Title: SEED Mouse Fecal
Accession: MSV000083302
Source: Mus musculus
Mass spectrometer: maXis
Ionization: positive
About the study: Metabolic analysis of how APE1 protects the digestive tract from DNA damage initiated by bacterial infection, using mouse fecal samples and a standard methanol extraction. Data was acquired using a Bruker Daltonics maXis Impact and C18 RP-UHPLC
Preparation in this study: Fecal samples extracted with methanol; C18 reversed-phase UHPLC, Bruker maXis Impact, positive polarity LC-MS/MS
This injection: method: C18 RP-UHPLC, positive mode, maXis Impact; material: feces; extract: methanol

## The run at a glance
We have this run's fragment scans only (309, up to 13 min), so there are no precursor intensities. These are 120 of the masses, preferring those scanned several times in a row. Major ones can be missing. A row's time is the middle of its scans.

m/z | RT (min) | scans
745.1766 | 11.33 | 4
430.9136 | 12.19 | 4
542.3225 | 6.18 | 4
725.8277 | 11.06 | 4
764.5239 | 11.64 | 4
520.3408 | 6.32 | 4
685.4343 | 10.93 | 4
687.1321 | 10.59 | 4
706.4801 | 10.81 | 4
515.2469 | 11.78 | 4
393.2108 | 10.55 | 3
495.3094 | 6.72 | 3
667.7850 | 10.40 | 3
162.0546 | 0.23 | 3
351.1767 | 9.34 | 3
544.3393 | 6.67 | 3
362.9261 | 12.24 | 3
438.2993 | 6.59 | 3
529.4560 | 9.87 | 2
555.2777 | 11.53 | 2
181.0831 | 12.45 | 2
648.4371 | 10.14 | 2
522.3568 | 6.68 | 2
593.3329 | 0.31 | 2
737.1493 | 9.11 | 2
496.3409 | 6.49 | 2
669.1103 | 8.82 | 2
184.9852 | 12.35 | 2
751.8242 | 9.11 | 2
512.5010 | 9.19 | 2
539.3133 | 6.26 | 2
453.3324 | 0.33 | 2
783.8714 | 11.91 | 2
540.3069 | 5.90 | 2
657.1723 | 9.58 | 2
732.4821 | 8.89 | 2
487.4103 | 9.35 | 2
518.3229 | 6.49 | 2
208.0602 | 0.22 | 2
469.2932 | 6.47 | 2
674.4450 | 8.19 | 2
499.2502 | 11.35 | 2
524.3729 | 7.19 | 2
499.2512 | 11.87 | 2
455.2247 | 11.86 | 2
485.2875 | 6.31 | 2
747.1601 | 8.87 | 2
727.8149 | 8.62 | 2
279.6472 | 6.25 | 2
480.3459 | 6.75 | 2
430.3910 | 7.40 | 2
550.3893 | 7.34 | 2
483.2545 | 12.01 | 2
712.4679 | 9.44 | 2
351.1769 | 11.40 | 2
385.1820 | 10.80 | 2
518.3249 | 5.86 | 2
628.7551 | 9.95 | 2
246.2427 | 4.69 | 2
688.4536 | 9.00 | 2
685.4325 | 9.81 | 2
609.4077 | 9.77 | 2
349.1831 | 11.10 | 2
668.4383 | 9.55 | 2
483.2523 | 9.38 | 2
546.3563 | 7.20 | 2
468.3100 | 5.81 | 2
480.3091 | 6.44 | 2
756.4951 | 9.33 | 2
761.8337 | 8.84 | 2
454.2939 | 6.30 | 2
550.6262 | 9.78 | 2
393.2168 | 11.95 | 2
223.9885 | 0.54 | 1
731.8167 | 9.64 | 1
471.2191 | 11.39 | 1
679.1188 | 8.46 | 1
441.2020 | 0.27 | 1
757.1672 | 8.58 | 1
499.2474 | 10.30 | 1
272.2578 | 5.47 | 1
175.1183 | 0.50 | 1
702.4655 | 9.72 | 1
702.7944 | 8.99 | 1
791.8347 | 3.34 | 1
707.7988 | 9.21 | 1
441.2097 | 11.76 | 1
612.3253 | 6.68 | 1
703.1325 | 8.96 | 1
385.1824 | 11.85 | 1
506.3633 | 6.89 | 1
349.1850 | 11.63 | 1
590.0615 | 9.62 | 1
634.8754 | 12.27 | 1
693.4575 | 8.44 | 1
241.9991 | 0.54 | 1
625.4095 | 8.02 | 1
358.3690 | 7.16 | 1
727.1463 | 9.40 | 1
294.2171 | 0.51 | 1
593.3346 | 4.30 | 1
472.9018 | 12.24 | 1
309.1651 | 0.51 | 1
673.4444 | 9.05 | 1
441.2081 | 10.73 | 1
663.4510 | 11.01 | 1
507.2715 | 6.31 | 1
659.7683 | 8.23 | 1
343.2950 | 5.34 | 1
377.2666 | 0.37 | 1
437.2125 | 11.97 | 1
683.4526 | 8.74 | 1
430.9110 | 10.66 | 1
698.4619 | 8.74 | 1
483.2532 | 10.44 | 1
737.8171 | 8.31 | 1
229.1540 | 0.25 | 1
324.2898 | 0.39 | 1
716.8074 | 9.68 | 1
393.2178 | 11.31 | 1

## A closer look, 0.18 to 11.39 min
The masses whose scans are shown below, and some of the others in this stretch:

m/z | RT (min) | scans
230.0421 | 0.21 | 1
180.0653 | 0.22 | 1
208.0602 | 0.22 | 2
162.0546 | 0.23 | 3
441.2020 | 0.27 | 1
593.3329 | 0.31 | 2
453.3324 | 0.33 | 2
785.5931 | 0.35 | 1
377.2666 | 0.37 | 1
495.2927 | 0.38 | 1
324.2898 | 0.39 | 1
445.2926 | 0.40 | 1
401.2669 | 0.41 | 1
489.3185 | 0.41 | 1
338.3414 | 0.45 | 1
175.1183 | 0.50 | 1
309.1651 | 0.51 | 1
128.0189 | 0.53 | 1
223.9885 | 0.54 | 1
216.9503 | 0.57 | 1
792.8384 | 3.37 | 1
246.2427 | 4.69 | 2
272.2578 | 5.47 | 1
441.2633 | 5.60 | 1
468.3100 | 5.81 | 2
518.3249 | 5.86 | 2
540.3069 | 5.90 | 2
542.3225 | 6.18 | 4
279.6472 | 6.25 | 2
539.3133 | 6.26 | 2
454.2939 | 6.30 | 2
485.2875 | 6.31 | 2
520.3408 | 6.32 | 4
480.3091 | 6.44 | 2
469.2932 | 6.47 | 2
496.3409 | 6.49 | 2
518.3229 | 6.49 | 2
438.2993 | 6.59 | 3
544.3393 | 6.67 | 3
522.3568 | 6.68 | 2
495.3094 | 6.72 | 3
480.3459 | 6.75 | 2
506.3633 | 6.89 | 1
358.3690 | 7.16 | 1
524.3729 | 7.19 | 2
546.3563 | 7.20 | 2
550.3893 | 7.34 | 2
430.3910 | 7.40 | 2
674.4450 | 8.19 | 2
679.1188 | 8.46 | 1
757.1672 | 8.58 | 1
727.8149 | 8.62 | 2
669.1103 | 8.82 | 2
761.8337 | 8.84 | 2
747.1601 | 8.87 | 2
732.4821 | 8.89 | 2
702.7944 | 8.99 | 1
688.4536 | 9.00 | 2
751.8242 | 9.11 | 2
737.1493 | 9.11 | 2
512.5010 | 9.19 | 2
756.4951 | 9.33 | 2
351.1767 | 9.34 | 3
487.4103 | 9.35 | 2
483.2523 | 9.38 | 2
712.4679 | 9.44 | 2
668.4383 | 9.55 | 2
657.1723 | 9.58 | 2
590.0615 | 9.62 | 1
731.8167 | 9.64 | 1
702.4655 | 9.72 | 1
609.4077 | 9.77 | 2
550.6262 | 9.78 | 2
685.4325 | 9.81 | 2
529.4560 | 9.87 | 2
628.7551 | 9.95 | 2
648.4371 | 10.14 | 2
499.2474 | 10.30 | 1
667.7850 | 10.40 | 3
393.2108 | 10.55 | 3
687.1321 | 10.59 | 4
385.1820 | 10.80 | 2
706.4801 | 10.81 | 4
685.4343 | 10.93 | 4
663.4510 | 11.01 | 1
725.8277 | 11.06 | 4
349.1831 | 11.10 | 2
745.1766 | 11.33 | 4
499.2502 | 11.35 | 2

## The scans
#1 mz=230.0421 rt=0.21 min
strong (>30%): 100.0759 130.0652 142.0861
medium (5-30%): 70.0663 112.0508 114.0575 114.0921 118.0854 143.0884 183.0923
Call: Ion formula C10H9NNaO4+; adduct and structure open. Another ion of the same compound would help confirm this. Much of the strong signal is not assigned to this ion.

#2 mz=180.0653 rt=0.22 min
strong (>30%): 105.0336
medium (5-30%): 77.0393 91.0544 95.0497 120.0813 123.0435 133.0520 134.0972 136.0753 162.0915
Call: Ion C9H10NO3+, likely [M+H]+ of C9H9NO3; structure open. Confidence 0.93.
Structure candidates for C9H9NO3 [M+H]+, most likely first:
  Hippuric acid, O=C(O)CNC(=O)c1ccccc1 (0.28)
  O=C(O)CNC=C1C=CC=CC1=O (0.04)
  other (0.68)
Assigned peaks:
  77.0393 = C6H5+
  91.0544 = C7H7+ (loss of C2H3NO3)
  95.0497 = C6H7O+ (loss of C3H3NO2)
  105.0336 = C7H5O+ (loss of C2H5NO2)
  136.0753 = C8H10NO+ (loss of CO2)

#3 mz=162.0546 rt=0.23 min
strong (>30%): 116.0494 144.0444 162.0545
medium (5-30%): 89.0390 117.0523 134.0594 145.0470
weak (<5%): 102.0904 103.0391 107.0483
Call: Ion formula C9H8NO2+; adduct and structure open. Confidence 1.00.
Assigned peaks:
  89.0390 = C7H5+ (loss of C2H3NO2)
  116.0494 = C8H6N+ (loss of CH2O2)
  134.0594 = C8H8NO+ (loss of CO)
  144.0444 = C9H6NO+ (loss of H2O)
  162.0545 = precursor

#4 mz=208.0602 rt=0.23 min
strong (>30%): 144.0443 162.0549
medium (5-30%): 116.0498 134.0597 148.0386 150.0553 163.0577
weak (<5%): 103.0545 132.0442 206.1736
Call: Ion C10H10NO4+, likely [M+H]+ of C10H9NO4; structure open. Confidence 0.98.
Structure candidates for C10H9NO4 [M+H]+, most likely first:
  2-(7-hydroxy-2-oxo-1,3-dihydroindol-3-yl)acetic acid, O=C(O)CC1C(=O)Nc2c(O)cccc21 (0.14)
  2-(6-hydroxy-2-oxo-1,3-dihydroindol-3-yl)acetic acid, O=C(O)CC1C(=O)Nc2cc(O)ccc21 (0.05)
  2-(5-hydroxy-2-oxo-1,3-dihydroindol-3-yl)acetic acid, O=C(O)CC1C(=O)Nc2ccc(O)cc21 (in silico) (0.03)
  other (0.78)
Assigned peaks:
  116.0498 = C8H6N+ (loss of C2H4O4)
  134.0597 = C8H8NO+ (loss of C2H2O3)
  144.0443 = C9H6NO+ (loss of CH2O2 + H2O)
  148.0386 = C8H6NO2+ (loss of C2H4O2)
  150.0553 = C8H8NO2+ (loss of C2H2O2)
  162.0549 = C9H8NO2+ (loss of CH2O2)

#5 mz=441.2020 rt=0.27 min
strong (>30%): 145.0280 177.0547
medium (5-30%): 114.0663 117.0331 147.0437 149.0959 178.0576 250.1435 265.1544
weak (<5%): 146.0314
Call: [M+H]+ of C24H28N2O6, probably Diferuloyl putrescine, COc1cc(C=CC(=O)NCCCCNC(=O)C=Cc2ccc(O)c(OC)c2)ccc1O. Confidence 0.80.
Structure candidates for C24H28N2O6 [M+H]+, most likely first:
  Diferuloyl putrescine, COc1cc(C=CC(=O)NCCCCNC(=O)C=Cc2ccc(O)c(OC)c2)ccc1O (0.80)
  other (0.20)
Assigned peaks:
  117.0331 = C8H5O+
  145.0280 = C9H5O2+
  147.0437 = C9H7O2+ coumaroyl acylium
  149.0959 = C10H13O+
  177.0547 = C10H9O3+ feruloyl acylium
  250.1435 = C14H20NO3+
  265.1544 = C14H21N2O3+

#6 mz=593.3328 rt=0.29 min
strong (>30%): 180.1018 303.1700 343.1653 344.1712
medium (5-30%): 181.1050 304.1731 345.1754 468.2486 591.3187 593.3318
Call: [M+H]+ of C33H44N4O6; best candidate, uncertain: Urobilinogen, CCC1=C(C)C(Cc2[nH]c(Cc3[nH]c(CC4NC(=O)C(C)=C4CC)c(C)c3CCC(=O)O)c(CCC(=O)O)c2C)NC1=O. Confidence 0.63.
Structure candidates for C33H44N4O6 [M+H]+, most likely first:
  Urobilinogen, CCC1=C(C)C(Cc2[nH]c(Cc3[nH]c(CC4NC(=O)C(C)=C4CC)c(C)c3CCC(=O)O)c(CCC(=O)O)c2C)NC1=O (0.63)
  CCC1=C(C)C(Cc2[nH]c(Cc3[nH]c(CC4NC(=O)C(CC)=C4C)c(C)c3CCC(=O)O)c(CCC(=O)O)c2C)NC1=O (0.06)
  other (0.31)
Assigned peaks:
  180.1018 = C10H14NO2+
  303.1700 = C17H23N2O3+
  343.1653 = C19H23N2O4+
  468.2486 = C26H34N3O5+
  593.3318 = precursor

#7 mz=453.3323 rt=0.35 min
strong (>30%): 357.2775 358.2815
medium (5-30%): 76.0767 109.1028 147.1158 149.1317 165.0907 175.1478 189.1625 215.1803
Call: Low-mass fragments fit 76.0767 C3H10NO+. Candidate ion formulas, none certain: C25H45N2O5+ 0.42.

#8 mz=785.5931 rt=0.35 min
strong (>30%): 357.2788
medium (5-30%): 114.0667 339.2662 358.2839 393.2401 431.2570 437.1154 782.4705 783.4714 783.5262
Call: Ion formula C48H81O8+; adduct and structure open. Confidence 0.99.
Assigned peaks:
  339.2662 = C24H35O+
  357.2788 = C24H37O2+
  393.2401 = C26H33O3+
  431.2570 = C29H35O3+

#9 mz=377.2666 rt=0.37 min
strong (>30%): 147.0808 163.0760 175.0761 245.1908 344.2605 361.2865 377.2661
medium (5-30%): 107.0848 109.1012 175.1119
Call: Low-mass fragments fit 109.1012 C8H13+.

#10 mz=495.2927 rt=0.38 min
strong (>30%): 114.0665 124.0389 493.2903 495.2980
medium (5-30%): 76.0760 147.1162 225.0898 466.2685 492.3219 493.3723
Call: Low-mass fragments fit 76.0760 C3H10NO+.

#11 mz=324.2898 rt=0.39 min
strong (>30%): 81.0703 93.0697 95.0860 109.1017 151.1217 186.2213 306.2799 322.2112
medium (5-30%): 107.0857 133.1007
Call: C20H38NO2+ fits the precursor's mass; [M+H]+ of C20H37NO2. Structure not assigned.
Assigned peaks:
  81.0703 = C6H9+
  93.0697 = C7H9+
  95.0860 = C7H11+
  107.0857 = C8H11+
  109.1017 = C8H13+
  133.1007 = C10H13+
  186.2213 = C12H28N+
  306.2799 = C20H36NO+ (loss of H2O)

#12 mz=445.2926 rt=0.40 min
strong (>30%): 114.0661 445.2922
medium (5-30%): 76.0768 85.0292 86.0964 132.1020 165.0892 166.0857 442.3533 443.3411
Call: Low-mass fragments fit 86.0964 C5H12N+, 85.0292 C4H5O2+, 76.0768 C3H10NO+.

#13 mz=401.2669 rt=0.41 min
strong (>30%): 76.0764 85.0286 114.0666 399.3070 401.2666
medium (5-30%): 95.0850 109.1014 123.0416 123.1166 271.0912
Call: Low-mass fragments fit 109.1014 C8H13+, 85.0286 C4H5O2+, 76.0764 C3H10NO+.

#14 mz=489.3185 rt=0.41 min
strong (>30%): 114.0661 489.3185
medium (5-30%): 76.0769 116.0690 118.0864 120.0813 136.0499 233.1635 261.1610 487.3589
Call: Low-mass fragments fit 120.0813 C8H10N+, 118.0864 C5H12NO2+, 76.0769 C3H10NO+.

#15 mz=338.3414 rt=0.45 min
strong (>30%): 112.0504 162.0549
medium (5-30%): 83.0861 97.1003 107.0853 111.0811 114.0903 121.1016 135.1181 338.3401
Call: Ion formula probably C22H44NO+. Confidence 0.78.
Assigned peaks:
  83.0861 = C6H11+
  97.1003 = C7H13+
  107.0853 = C8H11+
  111.0811 = C7H11O+
  114.0903 = C6H12NO+
  121.1016 = C9H13+
  135.1181 = C10H15+
  338.3401 = precursor

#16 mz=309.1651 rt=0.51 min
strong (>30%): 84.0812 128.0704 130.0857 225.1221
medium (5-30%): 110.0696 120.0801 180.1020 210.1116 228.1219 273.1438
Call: [M+H]+ of C12H24N2O7. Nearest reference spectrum fructosyl-lysine, NC(CCCCNCC(=O)C(O)C(O)C(O)CO)C(=O)O; the fit is partial, so an isomer is as likely.
Assigned peaks:
  84.0812 = C5H10N+
  128.0704 = C6H10NO2+
  130.0857 = C6H12NO2+
  180.1020 = C10H14NO2+
  225.1221 = C11H17N2O3+
  273.1438 = C12H21N2O5+ (loss of 2 H2O)

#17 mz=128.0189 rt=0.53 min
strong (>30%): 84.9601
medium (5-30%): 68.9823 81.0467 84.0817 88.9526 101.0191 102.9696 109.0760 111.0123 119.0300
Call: Likely inorganic or metal-containing ion. Confidence 0.80.

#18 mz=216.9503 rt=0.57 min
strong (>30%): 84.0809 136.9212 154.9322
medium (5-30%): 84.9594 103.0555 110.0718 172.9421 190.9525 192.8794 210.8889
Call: Unknown.

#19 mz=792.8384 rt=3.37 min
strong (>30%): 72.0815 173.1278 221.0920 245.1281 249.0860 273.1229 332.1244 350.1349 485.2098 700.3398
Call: Low-mass fragments fit 72.0815 C4H10N+.

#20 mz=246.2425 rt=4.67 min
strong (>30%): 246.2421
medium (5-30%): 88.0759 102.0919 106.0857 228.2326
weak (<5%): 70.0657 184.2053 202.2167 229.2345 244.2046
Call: Ion formula C14H32NO2+; adduct and structure open. Confidence 1.00.
Assigned peaks:
  184.2053 = C12H26N+ (loss of C2H6O2)
  202.2167 = C12H28NO+ (loss of C2H4O)
  228.2326 = C14H30NO+ (loss of H2O)
  246.2421 = precursor

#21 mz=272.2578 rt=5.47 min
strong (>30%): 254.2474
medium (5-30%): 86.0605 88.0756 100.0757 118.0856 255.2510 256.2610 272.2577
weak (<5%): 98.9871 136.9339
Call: Ion C16H34NO2+, likely [M+H]+ of C16H33NO2; structure open. Confidence 0.79.
Structure candidates for C16H33NO2 [M+H]+, most likely first:
  CCCCCCCCCCCCN1CCOC(O)C1 (in silico) (0.11)
  other (0.89)
Assigned peaks:
  86.0605 = C4H8NO+
  88.0756 = C4H10NO+
  100.0757 = C5H10NO+
  118.0856 = C5H12NO2+
  254.2474 = C16H32NO+ (loss of H2O)
  272.2577 = precursor

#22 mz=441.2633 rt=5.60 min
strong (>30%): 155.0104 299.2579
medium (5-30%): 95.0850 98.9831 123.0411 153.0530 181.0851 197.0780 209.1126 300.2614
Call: Ion formula probably C20H42O8P+. Confidence 0.57.
Assigned peaks:
  95.0850 = C7H11+
  98.9831 = H4O4P+
  155.0104 = C3H8O5P+
  299.2579 = C18H35O3+

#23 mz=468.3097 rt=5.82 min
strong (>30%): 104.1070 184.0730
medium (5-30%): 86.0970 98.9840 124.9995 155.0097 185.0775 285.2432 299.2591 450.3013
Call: LPC 14:0, C22H46NO7P, [M+H]+; lysophosphatidylcholine by its class-specific fragments. The spectrum gives chain length, not branching or attachment site.
Assigned peaks:
  86.0970 = C5H12N+
  98.9840 = H4O4P+
  104.1070 = C5H14NO+
  124.9995 = C2H6O4P+
  155.0097 = C3H8O5P+
  184.0730 = C5H15NO4P+
  285.2432 = C17H33O3+
  299.2591 = C18H35O3+
  450.3013 = C22H45NO6P+ (loss of H2O)

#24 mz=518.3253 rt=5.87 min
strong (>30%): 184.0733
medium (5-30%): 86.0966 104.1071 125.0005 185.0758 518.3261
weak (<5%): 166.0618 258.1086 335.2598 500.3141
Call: Fragments are those of a lysophosphatidylcholine. Mass fits LPC 18:3, C26H48NO7P, as [M+H]+. The chain is known only by its carbons and double bonds.
Assigned peaks:
  86.0966 = C5H12N+
  104.1071 = C5H14NO+
  125.0005 = C2H6O4P+
  184.0733 = C5H15NO4P+
  500.3141 = C26H47NO6P+ (loss of H2O)
  518.3261 = precursor

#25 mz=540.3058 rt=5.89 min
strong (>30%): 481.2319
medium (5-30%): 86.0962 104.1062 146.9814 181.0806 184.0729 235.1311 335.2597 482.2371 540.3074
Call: Comes out with scan 24, and together they fit one molecule, C26H48NO7P, as [M+H]+ there and [M+Na]+ here. Likely the lipid LPC 18:3 (C26H48NO7P, [M+Na]+). Confidence 0.84.
Assigned peaks:
  86.0962 = C5H12N+
  104.1062 = C5H14NO+
  146.9814 = C2H5NaO4P+
  235.1311 = C12H20NaO3+
  335.2597 = C21H35O3+
  481.2319 = C23H39NaO7P+ (loss of C3H9N)
  540.3074 = precursor

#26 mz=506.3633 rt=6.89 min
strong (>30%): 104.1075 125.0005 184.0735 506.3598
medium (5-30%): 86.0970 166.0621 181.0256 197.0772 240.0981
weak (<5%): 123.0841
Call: Tentatively the lipid LPC O-18:2 (C26H52NO6P, [M+H]+). Confidence 0.51.
Assigned peaks:
  86.0970 = C5H12N+
  104.1075 = C5H14NO+
  125.0005 = C2H6O4P+
  166.0621 = C5H13NO3P+
  181.0256 = C5H10O5P+
  184.0735 = C5H15NO4P+
  240.0981 = C8H19NO5P+
  506.3598 = precursor

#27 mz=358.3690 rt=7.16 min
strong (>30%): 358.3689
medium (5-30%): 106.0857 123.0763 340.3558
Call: Ion formula C22H48NO2+; adduct and structure open. Confidence 1.00.
Structure candidates for C22H44O2 [M+NH4]+, most likely first:
  behenic-acid, CCCCCCCCCCCCCCCCCCCCCC(=O)O (0.27)
  other (0.73)
Assigned peaks:
  106.0857 = C4H12NO2+
  340.3558 = C22H46NO+ (loss of H2O)
  358.3689 = precursor

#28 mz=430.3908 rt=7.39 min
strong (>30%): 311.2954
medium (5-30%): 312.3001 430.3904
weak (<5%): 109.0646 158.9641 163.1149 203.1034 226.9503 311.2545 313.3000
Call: [M]+ of C25H52NO4; a weak lead is bis(2-hydroxyethyl)-methyl-(2-octadecanoyloxyethyl)azanium, CCCCCCCCCCCCCCCCCC(=O)OCC[N+](C)(CCO)CCO or something close to it. Confidence 0.60.
Assigned peaks:
  311.2954 = C20H39O2+
  430.3904 = precursor

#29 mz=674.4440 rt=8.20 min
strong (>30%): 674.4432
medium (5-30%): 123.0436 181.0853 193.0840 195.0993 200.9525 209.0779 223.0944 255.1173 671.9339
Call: Not annotated.

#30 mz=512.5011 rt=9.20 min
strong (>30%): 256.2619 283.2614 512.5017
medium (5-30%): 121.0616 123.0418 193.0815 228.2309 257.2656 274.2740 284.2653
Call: Ion formula probably C32H66NO3+. A better scan would help confirm this. Confidence 0.61.
Assigned peaks:
  228.2309 = C14H30NO+
  256.2619 = C16H34NO+
  274.2740 = C16H36NO2+
  283.2614 = C18H35O2+
  512.5017 = precursor

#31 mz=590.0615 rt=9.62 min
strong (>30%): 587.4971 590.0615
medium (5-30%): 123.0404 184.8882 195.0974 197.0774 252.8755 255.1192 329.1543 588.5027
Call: Likely inorganic or metal-containing ion. A better scan would help confirm this. Confidence 0.68.

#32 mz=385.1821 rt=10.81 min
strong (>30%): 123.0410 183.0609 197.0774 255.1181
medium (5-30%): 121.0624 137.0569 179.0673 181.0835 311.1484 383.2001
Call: Ion formula probably C17H30NaO8+. Confidence 0.60.
Assigned peaks:
  121.0624 = C6H10NaO+
  179.0673 = C8H12NaO3+

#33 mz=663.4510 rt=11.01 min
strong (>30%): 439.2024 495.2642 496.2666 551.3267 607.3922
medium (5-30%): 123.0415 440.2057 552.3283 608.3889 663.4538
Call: [M+H]+ of C42H63O4P, probably Tris(2,4-di-tert-butylphenyl)phosphate, CC(C)(C)c1ccc(OP(=O)(Oc2ccc(C(C)(C)C)cc2C(C)(C)C)Oc2ccc(C(C)(C)C)cc2C(C)(C)C)c(C(C)(C)C)c1. Confidence 0.81. Likely class: Organic phosphoric acids and derivatives.
Structure candidates for C42H63O4P [M+H]+, most likely first:
  Tris(2,4-di-tert-butylphenyl)phosphate, CC(C)(C)c1ccc(OP(=O)(Oc2ccc(C(C)(C)C)cc2C(C)(C)C)Oc2ccc(C(C)(C)C)cc2C(C)(C)C)c(C(C)(C)C)c1 (0.81)
  other (0.19)
Assigned peaks:
  439.2024 = C26H32O4P+
  495.2642 = C30H40O4P+
  551.3267 = C34H48O4P+
  607.3922 = C38H56O4P+ (loss of C4H8)
  663.4538 = precursor

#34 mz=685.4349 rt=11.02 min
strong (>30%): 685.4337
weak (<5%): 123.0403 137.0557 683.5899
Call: Appears at about the same time as scan 33, and together they fit one molecule, C42H63O4P, as [M+H]+ there and [M+Na]+ here. The ion is then C42H63NaO4P+.

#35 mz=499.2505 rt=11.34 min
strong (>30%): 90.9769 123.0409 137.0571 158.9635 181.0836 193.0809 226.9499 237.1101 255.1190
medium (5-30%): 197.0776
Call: Ion formula probably C23H40NaO10+. A better scan would help confirm this. Confidence 0.71.

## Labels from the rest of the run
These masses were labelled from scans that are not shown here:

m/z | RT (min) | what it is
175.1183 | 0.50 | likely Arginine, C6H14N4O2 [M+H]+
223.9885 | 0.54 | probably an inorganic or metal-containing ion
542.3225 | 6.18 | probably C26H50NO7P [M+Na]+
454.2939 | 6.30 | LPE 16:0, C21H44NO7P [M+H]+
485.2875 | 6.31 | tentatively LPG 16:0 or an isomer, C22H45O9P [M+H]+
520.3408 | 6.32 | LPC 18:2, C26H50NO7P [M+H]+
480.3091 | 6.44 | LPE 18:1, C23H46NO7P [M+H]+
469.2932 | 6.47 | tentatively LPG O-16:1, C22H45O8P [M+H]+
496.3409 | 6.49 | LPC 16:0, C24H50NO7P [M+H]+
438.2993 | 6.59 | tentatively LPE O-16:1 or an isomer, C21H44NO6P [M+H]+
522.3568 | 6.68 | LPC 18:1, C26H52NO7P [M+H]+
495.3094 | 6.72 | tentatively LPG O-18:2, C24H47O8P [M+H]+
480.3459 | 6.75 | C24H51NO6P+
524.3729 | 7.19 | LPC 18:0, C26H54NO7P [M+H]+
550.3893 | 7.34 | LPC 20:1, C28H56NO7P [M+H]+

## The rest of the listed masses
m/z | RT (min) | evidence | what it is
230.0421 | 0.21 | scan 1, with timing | probably [M+Na]+ of the molecule that gives 208.0602 (C10H9NO4)
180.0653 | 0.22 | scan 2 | probably C9H9NO3 [M+H]+
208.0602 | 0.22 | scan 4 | probably C10H9NO4 [M+H]+
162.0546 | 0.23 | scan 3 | C9H8NO2+
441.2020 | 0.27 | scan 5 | likely Diferuloyl putrescine, C24H28N2O6 [M+H]+
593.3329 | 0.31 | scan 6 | tentatively Urobilinogen, C33H44N4O6 [M+H]+
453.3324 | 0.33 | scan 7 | not assigned
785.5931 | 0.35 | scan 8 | C48H81O8+
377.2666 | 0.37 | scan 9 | not assigned
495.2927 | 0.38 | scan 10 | not assigned
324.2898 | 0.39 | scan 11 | probably C20H37NO2 [M+H]+
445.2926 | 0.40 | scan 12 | not assigned
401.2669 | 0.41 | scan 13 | not assigned
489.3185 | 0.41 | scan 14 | not assigned
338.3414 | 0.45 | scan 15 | tentatively C22H44NO+
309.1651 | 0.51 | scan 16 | tentatively fructosyl-lysine or an isomer, C12H24N2O7 [M+H]+
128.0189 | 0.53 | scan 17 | probably an inorganic or metal-containing ion
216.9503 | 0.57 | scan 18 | not assigned
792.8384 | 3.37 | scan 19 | not assigned
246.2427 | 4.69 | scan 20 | C14H32NO2+
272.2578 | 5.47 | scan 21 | probably C16H33NO2 [M+H]+
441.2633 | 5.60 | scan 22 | tentatively C20H42O8P+
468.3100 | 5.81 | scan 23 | LPC 14:0, C22H46NO7P [M+H]+
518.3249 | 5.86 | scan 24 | LPC 18:3, C26H48NO7P [M+H]+
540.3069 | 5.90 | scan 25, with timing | probably [M+Na]+ of the molecule that gives 518.3249 (LPC 18:3)
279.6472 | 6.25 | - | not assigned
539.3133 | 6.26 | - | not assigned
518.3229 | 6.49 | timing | probably [M+Na]+ of the molecule that gives 496.3409 (LPC 16:0)
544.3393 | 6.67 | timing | probably [M+Na]+ of the molecule that gives 522.3568 (LPC 18:1)
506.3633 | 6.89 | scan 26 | tentatively LPC O-18:2, C26H52NO6P [M+H]+
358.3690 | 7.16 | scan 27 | C22H48NO2+
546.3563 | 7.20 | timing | probably [M+Na]+ of the molecule that gives 524.3729 (LPC 18:0)
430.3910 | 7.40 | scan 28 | tentatively bis(2-hydroxyethyl)-methyl-(2-octadecanoyloxyethyl)azanium or an isomer, C25H52NO4 [M]+, usually a lab contaminant
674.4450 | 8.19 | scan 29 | not assigned
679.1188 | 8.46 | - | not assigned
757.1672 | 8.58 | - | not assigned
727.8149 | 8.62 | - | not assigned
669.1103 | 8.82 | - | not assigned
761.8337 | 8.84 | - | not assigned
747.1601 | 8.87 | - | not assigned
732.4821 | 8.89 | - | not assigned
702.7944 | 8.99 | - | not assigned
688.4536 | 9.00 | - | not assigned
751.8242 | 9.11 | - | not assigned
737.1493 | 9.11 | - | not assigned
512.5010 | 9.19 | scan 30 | tentatively C32H66NO3+
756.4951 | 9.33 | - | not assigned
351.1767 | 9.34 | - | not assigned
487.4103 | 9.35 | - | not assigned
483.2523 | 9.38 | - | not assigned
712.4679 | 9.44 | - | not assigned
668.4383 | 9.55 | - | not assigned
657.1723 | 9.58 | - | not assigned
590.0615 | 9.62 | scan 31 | probably an inorganic or metal-containing ion
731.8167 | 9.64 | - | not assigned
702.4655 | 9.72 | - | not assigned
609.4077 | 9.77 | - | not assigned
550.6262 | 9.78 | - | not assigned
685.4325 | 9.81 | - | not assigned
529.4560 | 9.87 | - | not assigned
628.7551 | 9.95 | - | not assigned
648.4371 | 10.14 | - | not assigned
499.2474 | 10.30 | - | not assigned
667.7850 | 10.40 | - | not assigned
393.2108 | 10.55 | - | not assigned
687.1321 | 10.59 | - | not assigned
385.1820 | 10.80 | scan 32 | tentatively C17H30NaO8+
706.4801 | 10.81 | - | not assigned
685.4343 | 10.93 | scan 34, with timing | probably [M+Na]+ of the molecule that gives 663.4510 (likely Tris(2,4-di-tert-butylphenyl)phosphate), usually a lab contaminant
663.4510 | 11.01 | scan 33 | likely Tris(2,4-di-tert-butylphenyl)phosphate, C42H63O4P [M+H]+, usually a lab contaminant
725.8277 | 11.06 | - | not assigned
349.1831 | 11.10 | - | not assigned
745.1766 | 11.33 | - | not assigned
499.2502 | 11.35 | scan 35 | tentatively C23H40NaO10+

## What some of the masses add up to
- At 0.22 min, 2 masses probably come from one molecule, C10H9NO4: 208.0602 [M+H]+ and 230.0421 [M+Na]+.
- At 5.86 min, 2 masses probably come from one molecule, LPC 18:3 (C26H48NO7P): 518.3249 [M+H]+ and 540.3069 [M+Na]+.
- At 6.49 min, 2 masses probably come from one molecule, LPC 16:0 (C24H50NO7P): 496.3409 [M+H]+ and 518.3229 [M+Na]+.
- At 6.68 min, 2 masses probably come from one molecule, LPC 18:1 (C26H52NO7P): 522.3568 [M+H]+ and 544.3393 [M+Na]+.
- At 7.19 min, 2 masses probably come from one molecule, LPC 18:0 (C26H54NO7P): 524.3729 [M+H]+ and 546.3563 [M+Na]+.
- At 11.01 min, 2 masses probably come from one molecule, likely Tris(2,4-di-tert-butylphenyl)phosphate (C42H63O4P), usually a lab contaminant: 663.4510 [M+H]+ and 685.4343 [M+Na]+.